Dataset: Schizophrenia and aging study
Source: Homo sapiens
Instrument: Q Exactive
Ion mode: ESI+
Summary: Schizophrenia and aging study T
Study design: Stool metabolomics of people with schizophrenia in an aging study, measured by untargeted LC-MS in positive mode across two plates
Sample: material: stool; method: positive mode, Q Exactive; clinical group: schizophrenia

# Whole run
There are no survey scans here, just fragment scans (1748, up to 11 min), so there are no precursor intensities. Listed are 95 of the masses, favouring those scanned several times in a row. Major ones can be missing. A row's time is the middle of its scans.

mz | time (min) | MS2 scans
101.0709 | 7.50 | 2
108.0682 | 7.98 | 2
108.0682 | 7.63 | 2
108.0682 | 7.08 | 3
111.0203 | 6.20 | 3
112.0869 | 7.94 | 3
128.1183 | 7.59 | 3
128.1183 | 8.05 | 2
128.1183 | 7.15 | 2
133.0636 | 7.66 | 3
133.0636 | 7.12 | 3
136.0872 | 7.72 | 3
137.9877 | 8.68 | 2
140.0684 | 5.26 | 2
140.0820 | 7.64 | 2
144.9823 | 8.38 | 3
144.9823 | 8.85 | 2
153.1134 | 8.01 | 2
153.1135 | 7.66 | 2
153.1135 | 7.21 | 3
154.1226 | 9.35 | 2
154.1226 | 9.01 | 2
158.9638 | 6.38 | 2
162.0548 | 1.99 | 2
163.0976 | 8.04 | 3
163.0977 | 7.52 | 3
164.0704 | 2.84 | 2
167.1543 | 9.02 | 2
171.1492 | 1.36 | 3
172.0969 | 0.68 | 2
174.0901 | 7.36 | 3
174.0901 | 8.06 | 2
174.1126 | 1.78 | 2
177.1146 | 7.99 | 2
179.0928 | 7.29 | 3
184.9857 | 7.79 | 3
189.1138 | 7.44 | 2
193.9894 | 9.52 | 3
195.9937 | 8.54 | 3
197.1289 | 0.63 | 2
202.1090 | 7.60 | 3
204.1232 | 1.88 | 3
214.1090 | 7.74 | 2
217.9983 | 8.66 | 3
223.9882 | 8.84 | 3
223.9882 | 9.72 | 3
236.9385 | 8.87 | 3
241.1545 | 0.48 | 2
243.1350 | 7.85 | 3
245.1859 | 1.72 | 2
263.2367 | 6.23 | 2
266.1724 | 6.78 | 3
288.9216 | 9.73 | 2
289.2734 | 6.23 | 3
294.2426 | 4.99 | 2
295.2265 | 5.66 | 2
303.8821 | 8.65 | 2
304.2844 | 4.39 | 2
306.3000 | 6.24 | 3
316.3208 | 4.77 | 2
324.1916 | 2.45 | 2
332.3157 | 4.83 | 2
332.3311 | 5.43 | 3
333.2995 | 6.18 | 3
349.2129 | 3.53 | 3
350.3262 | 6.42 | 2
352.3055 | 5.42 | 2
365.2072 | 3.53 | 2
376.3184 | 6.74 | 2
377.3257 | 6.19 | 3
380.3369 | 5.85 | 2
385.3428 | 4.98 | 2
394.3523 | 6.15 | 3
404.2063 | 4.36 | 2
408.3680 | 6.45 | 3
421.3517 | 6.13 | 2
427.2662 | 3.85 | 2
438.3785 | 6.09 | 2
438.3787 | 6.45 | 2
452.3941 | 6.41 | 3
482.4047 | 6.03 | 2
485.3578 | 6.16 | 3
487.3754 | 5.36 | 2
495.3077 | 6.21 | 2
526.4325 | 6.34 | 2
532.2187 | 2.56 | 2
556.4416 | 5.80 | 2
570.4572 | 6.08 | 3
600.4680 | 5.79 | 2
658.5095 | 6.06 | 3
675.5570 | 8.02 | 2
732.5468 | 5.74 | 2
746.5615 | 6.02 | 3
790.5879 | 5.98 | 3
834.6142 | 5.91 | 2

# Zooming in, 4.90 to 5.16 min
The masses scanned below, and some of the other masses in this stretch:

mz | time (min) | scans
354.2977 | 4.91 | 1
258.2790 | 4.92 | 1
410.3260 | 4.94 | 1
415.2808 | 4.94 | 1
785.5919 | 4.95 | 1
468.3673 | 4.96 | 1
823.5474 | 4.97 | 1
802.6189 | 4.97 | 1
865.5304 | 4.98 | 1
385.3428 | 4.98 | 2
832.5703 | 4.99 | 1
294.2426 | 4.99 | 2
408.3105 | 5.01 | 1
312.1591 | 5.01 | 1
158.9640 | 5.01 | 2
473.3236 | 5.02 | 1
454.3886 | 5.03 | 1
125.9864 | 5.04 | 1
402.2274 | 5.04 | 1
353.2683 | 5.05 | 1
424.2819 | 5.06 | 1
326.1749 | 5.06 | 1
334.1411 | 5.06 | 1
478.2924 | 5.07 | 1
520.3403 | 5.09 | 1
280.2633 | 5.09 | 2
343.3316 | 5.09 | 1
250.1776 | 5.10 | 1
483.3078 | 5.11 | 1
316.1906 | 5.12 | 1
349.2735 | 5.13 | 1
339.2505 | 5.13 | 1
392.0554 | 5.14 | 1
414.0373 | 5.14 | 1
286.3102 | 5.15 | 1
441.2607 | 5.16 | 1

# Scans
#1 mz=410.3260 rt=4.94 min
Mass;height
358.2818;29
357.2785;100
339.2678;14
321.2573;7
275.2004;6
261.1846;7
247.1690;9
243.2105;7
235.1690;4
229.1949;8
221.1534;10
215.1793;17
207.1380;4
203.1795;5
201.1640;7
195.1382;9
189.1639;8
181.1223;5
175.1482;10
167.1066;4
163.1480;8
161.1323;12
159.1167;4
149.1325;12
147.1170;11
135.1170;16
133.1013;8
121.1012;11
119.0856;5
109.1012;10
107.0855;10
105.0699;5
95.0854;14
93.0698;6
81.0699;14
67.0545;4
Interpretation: Deoxycholic acid, C24H40O4, [M+NH4]+, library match (level 2). SMILES C1CC2CC(O)CCC2(C)C2CC(O)C3(C)C(C(C)CCC(=O)O)CCC3C12 Ambiguous: ChenoDeoxyCholic acid (CC(CCC(=O)O)C1CCC2C3C(O)CC4CC(O)CCC4(C)C3CCC12C) fits too. Compound class: Lipids and lipid-like molecules / Steroids and steroid derivatives.
Peak assignments: 67.0545 = C5H7+ | 81.0699 = C6H9+ | 93.0698 = C7H9+ | 95.0854 = C7H11+ | 105.0699 = C8H9+ | 107.0855 = C8H11+ | 109.1012 = C8H13+ | 119.0856 = C9H11+ | 121.1012 = C9H13+ | 133.1013 = C10H13+ | 135.1170 = C10H15+ | 147.1170 = C11H15+ | 149.1325 = C11H17+ | 159.1167 = C12H15+ | 161.1323 = C12H17+ | 163.1480 = C12H19+ | 175.1482 = C13H19+ | 181.1223 = C11H17O2+ | 189.1639 = C14H21+ | 195.1382 = C12H19O2+ | 201.1640 = C15H21+ | 215.1793 = C16H23+ | 221.1534 = C14H21O2+ loss of C10H23NO2 | 321.2573 = C24H33+ | 339.2678 = C24H35O+ | 357.2785 = C24H37O2+ loss of 2 H2O + NH3

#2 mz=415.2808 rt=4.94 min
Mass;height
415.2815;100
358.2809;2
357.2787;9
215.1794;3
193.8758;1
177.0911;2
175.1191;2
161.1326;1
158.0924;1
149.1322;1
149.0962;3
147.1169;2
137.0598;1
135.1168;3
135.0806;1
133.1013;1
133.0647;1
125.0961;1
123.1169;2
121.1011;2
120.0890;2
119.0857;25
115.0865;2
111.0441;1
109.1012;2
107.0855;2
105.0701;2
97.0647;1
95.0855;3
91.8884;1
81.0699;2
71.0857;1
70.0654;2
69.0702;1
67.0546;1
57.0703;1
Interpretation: Comes out with scan 1, and together they fit one molecule, C24H40O4, as [M+NH4]+ there and [M+Na]+ here. Tentatively Deoxycholic acid, CC(CCC(=O)O)C1CCC2C3CCC4CC(O)CCC4(C)C3CC(O)C12C (C24H40O4, [M+Na]+). (p = 0.62).
Chance of each structure for C24H40O4 [M+Na]+: Deoxycholic acid, CC(CCC(=O)O)C1CCC2C3CCC4CC(O)CCC4(C)C3CC(O)C12C, p=62% | none of these, p=38%
Peak assignments: 57.0703 = C4H9+ | 67.0546 = C5H7+ | 69.0702 = C5H9+ | 71.0857 = C5H11+ | 81.0699 = C6H9+ | 95.0855 = C7H11+ | 97.0647 = C6H9O+ | 105.0701 = C8H9+ | 107.0855 = C8H11+ | 109.1012 = C8H13+ | 111.0441 = C6H7O2+ | 119.0857 = C9H11+ | 121.1011 = C9H13+ | 123.1169 = C9H15+ | 125.0961 = C8H13O+ | 133.0647 = C9H9O+ | 133.1013 = C10H13+ | 135.0806 = C9H11O+ | 135.1168 = C10H15+ | 137.0598 = C8H9O2+ | 147.1169 = C11H15+ | 149.0962 = C10H13O+ | 149.1322 = C11H17+ | 161.1326 = C12H17+ | 177.0911 = C11H13O2+ | 215.1794 = C16H23+ | 357.2787 = C24H37O2+ | 415.2815 = precursor

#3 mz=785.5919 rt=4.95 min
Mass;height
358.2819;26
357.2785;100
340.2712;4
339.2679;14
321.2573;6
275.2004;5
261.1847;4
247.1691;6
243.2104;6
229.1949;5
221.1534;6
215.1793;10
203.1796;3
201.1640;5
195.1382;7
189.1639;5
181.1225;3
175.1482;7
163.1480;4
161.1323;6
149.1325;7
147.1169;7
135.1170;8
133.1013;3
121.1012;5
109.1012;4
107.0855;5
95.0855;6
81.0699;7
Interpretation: Elutes with scan 1, and the two masses fit one molecule, C24H40O4, as [M+NH4]+ there and [2M+H]+ here. So this ion is probably C48H81O8+.
Peak assignments: 81.0699 = C6H9+ | 95.0855 = C7H11+ | 107.0855 = C8H11+ | 109.1012 = C8H13+ | 121.1012 = C9H13+ | 135.1170 = C10H15+ | 147.1169 = C11H15+ | 149.1325 = C11H17+ | 161.1323 = C12H17+ | 163.1480 = C12H19+ | 175.1482 = C13H19+ | 189.1639 = C14H21+ | 195.1382 = C12H19O2+ | 201.1640 = C15H21+ | 215.1793 = C16H23+ | 221.1534 = C14H21O2+ | 229.1949 = C17H25+ | 243.2104 = C18H27+ | 247.1691 = C16H23O2+ | 261.1847 = C17H25O2+ | 275.2004 = C18H27O2+ | 321.2573 = C24H33+ | 339.2679 = C24H35O+ | 357.2785 = C24H37O2+

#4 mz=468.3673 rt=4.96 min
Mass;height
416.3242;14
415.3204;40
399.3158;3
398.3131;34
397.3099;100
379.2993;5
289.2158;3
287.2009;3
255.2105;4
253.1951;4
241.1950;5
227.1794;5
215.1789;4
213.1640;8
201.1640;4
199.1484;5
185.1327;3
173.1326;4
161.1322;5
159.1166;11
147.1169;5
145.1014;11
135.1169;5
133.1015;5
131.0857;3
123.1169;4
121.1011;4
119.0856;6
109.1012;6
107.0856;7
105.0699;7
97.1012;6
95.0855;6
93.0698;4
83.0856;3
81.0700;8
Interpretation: Level 2: trihydroxycholestanoic acid | C27H46O5 | [M+NH4]+ | CC(CCCC(C)C1CCC2C3C(O)CC4CC(O)CCC4(C)C3CC(O)C12C)C(=O)O. Class: Lipids and lipid-like molecules / Steroids and steroid derivatives.
Peak assignments: 81.0700 = C6H9+ | 93.0698 = C7H9+ | 95.0855 = C7H11+ | 97.1012 = C7H13+ | 105.0699 = C8H9+ | 107.0856 = C8H11+ | 109.1012 = C8H13+ | 119.0856 = C9H11+ | 121.1011 = C9H13+ | 123.1169 = C9H15+ | 131.0857 = C10H11+ | 133.1015 = C10H13+ | 135.1169 = C10H15+ | 145.1014 = C11H13+ | 147.1169 = C11H15+ | 159.1166 = C12H15+ | 161.1322 = C12H17+ | 173.1326 = C13H17+ | 185.1327 = C14H17+ | 199.1484 = C15H19+ | 201.1640 = C15H21+ | 213.1640 = C16H21+ | 215.1789 = C16H23+ | 227.1794 = C17H23+ | 241.1950 = C18H25+ | 253.1951 = C19H25+ | 255.2105 = C19H27+ | 379.2993 = C27H39O+ | 397.3099 = C27H41O2+ | 415.3204 = C27H43O3+ loss of 2 H2O + NH3

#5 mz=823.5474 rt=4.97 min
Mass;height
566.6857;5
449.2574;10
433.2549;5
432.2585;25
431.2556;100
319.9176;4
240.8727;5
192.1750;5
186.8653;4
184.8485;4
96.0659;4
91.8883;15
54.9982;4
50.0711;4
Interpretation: Appears at about the same time as scan 1, and together they fit one molecule, C24H40O4, as [M+NH4]+ there and [2M+K]+ here. The ion is then C48H80KO8+.
Peak assignments: 431.2556 = C24H40KO4+ | 433.2549 = C20H42KO7+

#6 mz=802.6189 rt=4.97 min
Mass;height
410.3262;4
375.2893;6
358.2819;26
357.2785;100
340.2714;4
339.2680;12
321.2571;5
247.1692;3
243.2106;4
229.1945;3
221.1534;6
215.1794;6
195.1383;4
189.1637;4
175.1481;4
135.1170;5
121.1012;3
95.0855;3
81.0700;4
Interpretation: Elutes with scan 1, and together they fit one molecule, C24H40O4, as [M+NH4]+ there and [2M+NH4]+ here. The ion is then C48H84NO8+.
Peak assignments: 81.0700 = C6H9+ | 135.1170 = C10H15+ | 175.1481 = C13H19+ | 195.1383 = C12H19O2+ | 215.1794 = C16H23+ | 221.1534 = C14H21O2+ | 321.2571 = C24H33+ | 339.2680 = C24H35O+ | 357.2785 = C24H37O2+ | 375.2893 = C24H39O3+ | 410.3262 = C24H44NO4+

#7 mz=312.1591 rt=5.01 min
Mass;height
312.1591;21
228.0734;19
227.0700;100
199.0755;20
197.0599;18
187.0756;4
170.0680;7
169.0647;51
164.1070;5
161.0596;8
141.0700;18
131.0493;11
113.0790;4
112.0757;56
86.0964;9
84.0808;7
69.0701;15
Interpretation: [M+H]+ of C19H21NO3, probably Piperettine, O=C(C=CC=CC=Cc1ccc2c(c1)OCO2)N1CCCCC1. (p = 0.72). Likely class: Benzodioxoles.
Chance of each structure for C19H21NO3 [M+H]+: Piperettine, O=C(C=CC=CC=Cc1ccc2c(c1)OCO2)N1CCCCC1, p=72% | none of these, p=28%
Peak assignments: 69.0701 = C5H9+ | 84.0808 = C5H10N+ tetrahydropyridinium (piperidine type) | 86.0964 = C5H12N+ from *N1CCCCC1 | 112.0757 = C6H10NO+ from *C(=O)N1CCCCC1 | 131.0493 = C9H7O+ loss of C10H15NO2 | 141.0700 = C11H9+ loss of C8H13NO3 | 161.0596 = C10H9O2+ loss of C9H13NO | 164.1070 = C10H14NO+ from *C=CC=CC(=O)N1CCCCC1 | 169.0647 = C12H9O+ loss of C7H13NO2 | 197.0599 = C13H9O2+ loss of C6H13NO | 199.0755 = C13H11O2+ from *C=CC=CC=Cc1ccc2c(c1)OCO2 | 227.0700 = C14H11O3+ from *C(=O)C=CC=CC=Cc1ccc2c(c1)OCO2 | 312.1591 = precursor

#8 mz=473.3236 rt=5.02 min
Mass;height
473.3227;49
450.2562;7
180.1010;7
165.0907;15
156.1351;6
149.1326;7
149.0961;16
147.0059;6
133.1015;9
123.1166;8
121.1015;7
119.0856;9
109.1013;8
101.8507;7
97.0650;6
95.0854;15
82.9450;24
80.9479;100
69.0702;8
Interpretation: Comes out with scan 4, and together they fit one molecule, C27H46O5, as [M+NH4]+ there and [M+Na]+ here. That would make the ion C27H46NaO5+.

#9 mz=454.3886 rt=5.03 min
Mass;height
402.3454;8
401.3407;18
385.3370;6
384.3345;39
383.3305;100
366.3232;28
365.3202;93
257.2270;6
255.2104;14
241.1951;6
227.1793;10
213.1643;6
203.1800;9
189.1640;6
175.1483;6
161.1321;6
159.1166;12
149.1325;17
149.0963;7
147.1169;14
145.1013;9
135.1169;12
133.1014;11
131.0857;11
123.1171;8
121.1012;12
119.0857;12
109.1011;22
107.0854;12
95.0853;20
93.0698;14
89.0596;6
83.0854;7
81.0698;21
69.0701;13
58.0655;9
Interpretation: Likely formula C27H48O4 ([M+NH4]+, ion C27H52NO4+). (p = 0.98). Likely class: Steroids and steroid derivatives.
Chance of each structure for C27H48O4 [M+NH4]+: Cholestane-3,7,12,25-tetrol, CC(CCCC(C)(C)O)C1CCC2C3C(O)CC4CC(O)CCC4(C)C3CC(O)C12C, p=11% | 5beta-cholestane-3alpha,7alpha,12alpha,26-tetrol, CC(CO)CCCC(C)C1CCC2C3C(O)CC4CC(O)CCC4(C)C3CC(O)C12C, p=8% | 5beta-cholestane-3alpha,7alpha,12alpha,24-tetrol, CC(C)C(O)CCC(C)C1CCC2C3C(O)CC4CC(O)CCC4(C)C3CC(O)C12C, p=5% | 5beta-Cholestane-3alpha,7alpha,12alpha,23-tetrol, CC(C)CC(O)CC(C)C1CCC2C3C(O)CC4CC(O)CCC4(C)C3CC(O)C12C, p=3% | none of these, p=73%
Peak assignments: 69.0701 = C5H9+ | 81.0698 = C6H9+ | 83.0854 = C6H11+ | 93.0698 = C7H9+ | 95.0853 = C7H11+ | 107.0854 = C8H11+ | 109.1011 = C8H13+ | 119.0857 = C9H11+ | 121.1012 = C9H13+ | 123.1171 = C9H15+ | 131.0857 = C10H11+ | 133.1014 = C10H13+ | 135.1169 = C10H15+ | 145.1013 = C11H13+ | 147.1169 = C11H15+ | 149.0963 = C10H13O+ | 149.1325 = C11H17+ | 159.1166 = C12H15+ | 161.1321 = C12H17+ | 175.1483 = C13H19+ | 189.1640 = C14H21+ | 203.1800 = C15H23+ | 213.1643 = C16H21+ | 227.1793 = C17H23+ | 241.1951 = C18H25+ | 365.3202 = C27H41+ | 383.3305 = C27H43O+ | 401.3407 = C27H45O2+ loss of 2 H2O + NH3

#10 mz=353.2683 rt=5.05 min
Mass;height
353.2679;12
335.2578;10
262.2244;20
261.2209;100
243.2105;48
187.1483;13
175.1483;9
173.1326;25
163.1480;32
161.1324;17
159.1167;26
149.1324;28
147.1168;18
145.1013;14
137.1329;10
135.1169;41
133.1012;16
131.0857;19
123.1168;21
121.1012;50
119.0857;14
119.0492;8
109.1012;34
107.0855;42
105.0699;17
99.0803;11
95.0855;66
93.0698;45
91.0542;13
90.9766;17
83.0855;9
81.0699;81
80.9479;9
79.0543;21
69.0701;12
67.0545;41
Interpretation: [M+H]+ of MG 18:3, C21H36O4. (p = 0.93).
Peak assignments: 67.0545 = C5H7+ | 69.0701 = C5H9+ | 79.0543 = C6H7+ | 81.0699 = C6H9+ | 83.0855 = C6H11+ | 91.0542 = C7H7+ | 93.0698 = C7H9+ | 95.0855 = C7H11+ | 99.0803 = C6H11O+ | 105.0699 = C8H9+ | 107.0855 = C8H11+ | 109.1012 = C8H13+ | 119.0492 = C8H7O+ | 119.0857 = C9H11+ | 121.1012 = C9H13+ | 123.1168 = C9H15+ | 131.0857 = C10H11+ | 133.1012 = C10H13+ | 135.1169 = C10H15+ | 137.1329 = C10H17+ | 145.1013 = C11H13+ | 147.1168 = C11H15+ | 149.1324 = C11H17+ | 159.1167 = C12H15+ | 161.1324 = C12H17+ loss of C9H20O4 | 163.1480 = C12H19+ loss of C9H18O4 | 173.1326 = C13H17+ | 175.1483 = C13H19+ loss of C8H18O4 | 187.1483 = C14H19+ | 243.2105 = C18H27+ | 261.2209 = C18H29O+ loss of C3H8O3 | 335.2578 = C21H35O3+ loss of H2O | 353.2679 = precursor

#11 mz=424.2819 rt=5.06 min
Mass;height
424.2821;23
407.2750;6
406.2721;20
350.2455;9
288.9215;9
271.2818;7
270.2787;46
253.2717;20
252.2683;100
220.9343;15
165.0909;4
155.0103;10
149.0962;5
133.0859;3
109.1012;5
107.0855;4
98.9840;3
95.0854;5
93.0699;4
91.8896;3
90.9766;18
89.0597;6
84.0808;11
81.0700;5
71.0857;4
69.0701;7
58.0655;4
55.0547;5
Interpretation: Best ion formula, uncertain: C20H43NO6P+. (p = 0.69). Likely class: Glycerophospholipids.
Peak assignments: 55.0547 = C4H7+ | 69.0701 = C5H9+ | 71.0857 = C5H11+ | 81.0700 = C6H9+ | 84.0808 = C5H10N+ | 89.0597 = C4H9O2+ | 93.0699 = C7H9+ | 95.0854 = C7H11+ | 109.1012 = C8H13+ | 149.0962 = C10H13O+ | 155.0103 = C3H8O5P+ | 165.0909 = C10H13O2+ | 252.2683 = C17H34N+ loss of C3H9O6P | 270.2787 = C17H36NO+ loss of C3H7O5P | 350.2455 = C17H37NO4P+ loss of C3H6O2 | 406.2721 = C20H41NO5P+ loss of H2O | 424.2821 = precursor

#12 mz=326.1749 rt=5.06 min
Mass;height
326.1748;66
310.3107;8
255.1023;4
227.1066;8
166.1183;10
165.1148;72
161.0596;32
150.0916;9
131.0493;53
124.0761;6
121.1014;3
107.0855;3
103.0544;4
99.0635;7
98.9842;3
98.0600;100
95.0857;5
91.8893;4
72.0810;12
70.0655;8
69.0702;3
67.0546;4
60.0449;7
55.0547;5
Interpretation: Ion formula C20H24NO3+; adduct and structure open. (p = 1.00). Likely class: Benzodioxoles.
Peak assignments: 55.0547 = C4H7+ | 60.0449 = C2H6NO+ | 70.0655 = C4H8N+ | 72.0810 = C4H10N+ | 95.0857 = C7H11+ | 98.0600 = C5H8NO+ | 124.0761 = C7H10NO+ | 131.0493 = C9H7O+ loss of C11H17NO2 | 150.0916 = C9H12NO+ loss of C11H12O2 | 161.0596 = C10H9O2+ loss of C10H15NO | 165.1148 = C10H15NO+• | 227.1066 = C15H15O2+ loss of C5H9NO | 326.1748 = precursor

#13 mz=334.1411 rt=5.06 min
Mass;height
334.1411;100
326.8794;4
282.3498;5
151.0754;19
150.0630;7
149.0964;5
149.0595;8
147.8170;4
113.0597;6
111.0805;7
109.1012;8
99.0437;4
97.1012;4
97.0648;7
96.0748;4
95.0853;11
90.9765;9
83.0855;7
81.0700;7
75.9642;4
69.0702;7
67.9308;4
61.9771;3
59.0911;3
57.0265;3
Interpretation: Elutes with scan 7, and together they fit one molecule, C19H21NO3, as [M+H]+ there and [M+Na]+ here. Tentatively Piperettine, O=C(C=CC=CC=Cc1ccc2c(c1)OCO2)N1CCCCC1 (C19H21NO3, [M+Na]+). (p = 0.66). Likely class: Benzodioxoles. This ion alone may not settle the call.
Peak assignments: 69.0702 = C5H9+ | 81.0700 = C6H9+ | 83.0855 = C6H11+ | 95.0853 = C7H11+ | 97.0648 = C6H9O+ | 97.1012 = C7H13+ | 99.0437 = C5H7O2+ | 109.1012 = C8H13+ | 111.0805 = C7H11O+ | 113.0597 = C6H9O2+ | 149.0595 = C9H9O2+ loss of C10H12NNaO | 149.0964 = C10H13O+ loss of C9H8NNaO2 | 151.0754 = C9H11O2+ loss of C10H10NNaO | 334.1411 = precursor

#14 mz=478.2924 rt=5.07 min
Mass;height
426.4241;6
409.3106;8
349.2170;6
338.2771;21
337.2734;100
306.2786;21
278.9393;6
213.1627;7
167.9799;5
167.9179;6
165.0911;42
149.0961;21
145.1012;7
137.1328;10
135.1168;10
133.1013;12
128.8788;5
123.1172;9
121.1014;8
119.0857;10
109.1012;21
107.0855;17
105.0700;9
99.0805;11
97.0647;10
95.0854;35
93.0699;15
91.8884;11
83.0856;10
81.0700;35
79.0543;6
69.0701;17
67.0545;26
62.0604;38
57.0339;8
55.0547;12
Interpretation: LPE 18:2, C23H44NO7P, [M+H]+; lysophosphatidylethanolamine by its class-specific fragments.
Peak assignments: 55.0547 = C4H7+ | 57.0339 = C3H5O+ | 62.0604 = C2H8NO+ | 67.0545 = C5H7+ | 69.0701 = C5H9+ | 79.0543 = C6H7+ | 81.0700 = C6H9+ | 83.0856 = C6H11+ | 93.0699 = C7H9+ | 95.0854 = C7H11+ | 97.0647 = C6H9O+ | 99.0805 = C6H11O+ | 105.0700 = C8H9+ | 107.0855 = C8H11+ | 109.1012 = C8H13+ | 119.0857 = C9H11+ | 121.1014 = C9H13+ | 123.1172 = C9H15+ | 133.1013 = C10H13+ | 135.1168 = C10H15+ | 137.1328 = C10H17+ | 145.1012 = C11H13+ | 149.0961 = C10H13O+ | 165.0911 = C10H13O2+ | 306.2786 = C20H36NO+ loss of C3H9O6P | 337.2734 = C21H37O3+ loss of C2H8NO4P

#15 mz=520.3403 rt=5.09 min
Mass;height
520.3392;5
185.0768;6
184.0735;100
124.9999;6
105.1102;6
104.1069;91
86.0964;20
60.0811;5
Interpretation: lysophosphatidylcholine; LPC 18:2; C26H50NO7P; [M+H]+.
Peak assignments: 60.0811 = C3H10N+ | 86.0964 = C5H12N+ | 104.1069 = C5H14NO+ | 124.9999 = C2H6O4P+ | 184.0735 = C5H15NO4P+ | 520.3392 = precursor

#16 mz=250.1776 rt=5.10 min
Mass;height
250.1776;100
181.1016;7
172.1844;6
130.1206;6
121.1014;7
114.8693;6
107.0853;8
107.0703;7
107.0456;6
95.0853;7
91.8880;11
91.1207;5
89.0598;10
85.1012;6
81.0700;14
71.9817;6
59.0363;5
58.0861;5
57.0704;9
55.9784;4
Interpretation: Ion formula C13H25NNaO2+; adduct and structure open. This ion alone may not settle the call. (p = 0.98).
Peak assignments: 57.0704 = C4H9+ loss of C9H16NNaO2 | 81.0700 = C6H9+ loss of C7H16NNaO2 | 85.1012 = C6H13+ loss of C7H12NNaO2 | 95.0853 = C7H11+ loss of C6H14NNaO2 | 107.0853 = C8H11+ | 121.1014 = C9H13+ | 250.1776 = precursor

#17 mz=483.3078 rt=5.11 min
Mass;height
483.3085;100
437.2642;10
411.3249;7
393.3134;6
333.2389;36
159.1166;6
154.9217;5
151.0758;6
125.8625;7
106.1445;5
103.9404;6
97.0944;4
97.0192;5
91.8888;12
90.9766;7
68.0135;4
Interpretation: Best ion formula, uncertain: C28H44NaO5+. A better scan would help confirm this.

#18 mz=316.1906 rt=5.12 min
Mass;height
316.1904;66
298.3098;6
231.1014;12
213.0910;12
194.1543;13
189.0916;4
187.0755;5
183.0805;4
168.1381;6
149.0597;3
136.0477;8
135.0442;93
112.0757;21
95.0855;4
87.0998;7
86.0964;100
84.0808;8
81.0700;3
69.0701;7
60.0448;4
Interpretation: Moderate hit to piperettine, O=C(CCCCC=Cc1ccc2c(c1)OCO2)N1CCCCC1; C19H25NO3 as [M+H]+. The formula is firmer than the structure. Class: Benzodioxoles.
Peak assignments: 81.0700 = C6H9+ | 84.0808 = C5H10N+ | 86.0964 = C5H12N+ | 112.0757 = C6H10NO+ | 135.0442 = C8H7O2+ loss of C11H19NO | 187.0755 = C12H11O2+ loss of C7H15NO | 189.0916 = C12H13O2+ loss of C7H13NO | 194.1543 = C12H20NO+ loss of C7H6O2 | 213.0910 = C14H13O2+ loss of C5H13NO | 231.1014 = C14H15O3+ loss of C5H11N | 316.1904 = precursor

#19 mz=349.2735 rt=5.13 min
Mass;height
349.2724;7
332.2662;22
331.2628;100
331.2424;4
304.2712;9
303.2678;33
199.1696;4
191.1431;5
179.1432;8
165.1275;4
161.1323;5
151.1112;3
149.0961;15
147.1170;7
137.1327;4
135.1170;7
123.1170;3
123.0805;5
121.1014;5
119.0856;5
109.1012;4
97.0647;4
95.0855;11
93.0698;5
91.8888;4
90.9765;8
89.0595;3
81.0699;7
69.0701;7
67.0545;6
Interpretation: Ion formula C22H37O3+; adduct and structure open. (p = 1.00).
Peak assignments: 67.0545 = C5H7+ | 69.0701 = C5H9+ | 81.0699 = C6H9+ | 93.0698 = C7H9+ | 95.0855 = C7H11+ | 109.1012 = C8H13+ | 119.0856 = C9H11+ | 121.1014 = C9H13+ | 123.0805 = C8H11O+ | 135.1170 = C10H15+ | 137.1327 = C10H17+ | 147.1170 = C11H15+ | 149.0961 = C10H13O+ | 161.1323 = C12H17+ loss of C10H20O3 | 165.1275 = C11H17O+ loss of C11H20O2 | 179.1432 = C12H19O+ loss of C10H18O2 | 191.1431 = C13H19O+ loss of C9H18O2 | 199.1696 = C12H23O2+ loss of C10H14O | 303.2678 = C21H35O+ loss of CH2O2 | 331.2628 = C22H35O2+ loss of H2O | 349.2724 = precursor

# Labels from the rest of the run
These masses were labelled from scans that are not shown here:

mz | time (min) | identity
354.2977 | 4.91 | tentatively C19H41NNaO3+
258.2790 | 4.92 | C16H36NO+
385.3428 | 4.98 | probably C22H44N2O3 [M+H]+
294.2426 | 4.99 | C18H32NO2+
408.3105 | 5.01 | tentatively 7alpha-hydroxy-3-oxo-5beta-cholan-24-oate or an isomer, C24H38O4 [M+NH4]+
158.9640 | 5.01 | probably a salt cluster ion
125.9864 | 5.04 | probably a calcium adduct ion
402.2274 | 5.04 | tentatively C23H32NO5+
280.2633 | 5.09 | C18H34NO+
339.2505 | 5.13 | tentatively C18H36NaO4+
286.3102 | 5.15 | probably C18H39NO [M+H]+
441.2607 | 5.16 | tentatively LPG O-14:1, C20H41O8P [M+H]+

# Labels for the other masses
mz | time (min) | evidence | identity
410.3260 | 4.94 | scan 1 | putatively Deoxycholic acid or an isomer, C24H40O4 [M+NH4]+
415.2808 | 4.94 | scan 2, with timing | probably [M+Na]+ of the molecule that gives 410.3260 (putatively Deoxycholic acid or an isomer)
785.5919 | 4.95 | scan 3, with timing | probably [2M+H]+ of the molecule that gives 410.3260 (putatively Deoxycholic acid or an isomer)
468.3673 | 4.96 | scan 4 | putatively trihydroxycholestanoic acid, C27H46O5 [M+NH4]+
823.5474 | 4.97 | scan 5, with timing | probably [2M+K]+ of the molecule that gives 410.3260 (putatively Deoxycholic acid or an isomer)
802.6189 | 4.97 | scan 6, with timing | probably [2M+NH4]+ of the molecule that gives 410.3260 (putatively Deoxycholic acid or an isomer)
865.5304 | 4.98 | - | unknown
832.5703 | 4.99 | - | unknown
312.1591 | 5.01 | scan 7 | likely Piperettine, C19H21NO3 [M+H]+
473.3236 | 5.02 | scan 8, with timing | probably [M+Na]+ of the molecule that gives 468.3673 (putatively trihydroxycholestanoic acid)
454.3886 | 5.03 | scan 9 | probably C27H48O4 [M+NH4]+
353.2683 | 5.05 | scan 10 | MG 18:3, C21H36O4 [M+H]+
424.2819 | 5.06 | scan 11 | tentatively C20H43NO6P+
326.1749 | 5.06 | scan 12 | C20H24NO3+
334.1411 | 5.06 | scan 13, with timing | probably [M+Na]+ of the molecule that gives 312.1591 (likely Piperettine)
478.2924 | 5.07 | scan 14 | LPE 18:2, C23H44NO7P [M+H]+
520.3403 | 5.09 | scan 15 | LPC 18:2, C26H50NO7P [M+H]+
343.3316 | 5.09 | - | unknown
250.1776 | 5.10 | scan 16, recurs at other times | probably C13H25NNaO2+ (perhaps background, or a peak's tail)
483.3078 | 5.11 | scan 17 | tentatively C28H44NaO5+
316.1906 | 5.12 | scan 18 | tentatively piperettine or an isomer, C19H25NO3 [M+H]+
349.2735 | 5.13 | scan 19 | C22H37O3+
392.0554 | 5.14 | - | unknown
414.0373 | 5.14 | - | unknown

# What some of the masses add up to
- At 4.94 min, 5 masses probably come from one molecule, putatively Deoxycholic acid or an isomer (C24H40O4): 410.3260 [M+NH4]+, 415.2808 [M+Na]+, 785.5919 [2M+H]+, 802.6189 [2M+NH4]+ and 823.5474 [2M+K]+.
- At 4.96 min, 2 masses probably come from one molecule, putatively trihydroxycholestanoic acid (C27H46O5): 468.3673 [M+NH4]+ and 473.3236 [M+Na]+.
- At 5.01 min, 2 masses probably come from one molecule, likely Piperettine (C19H21NO3): 312.1591 [M+H]+ and 334.1411 [M+Na]+.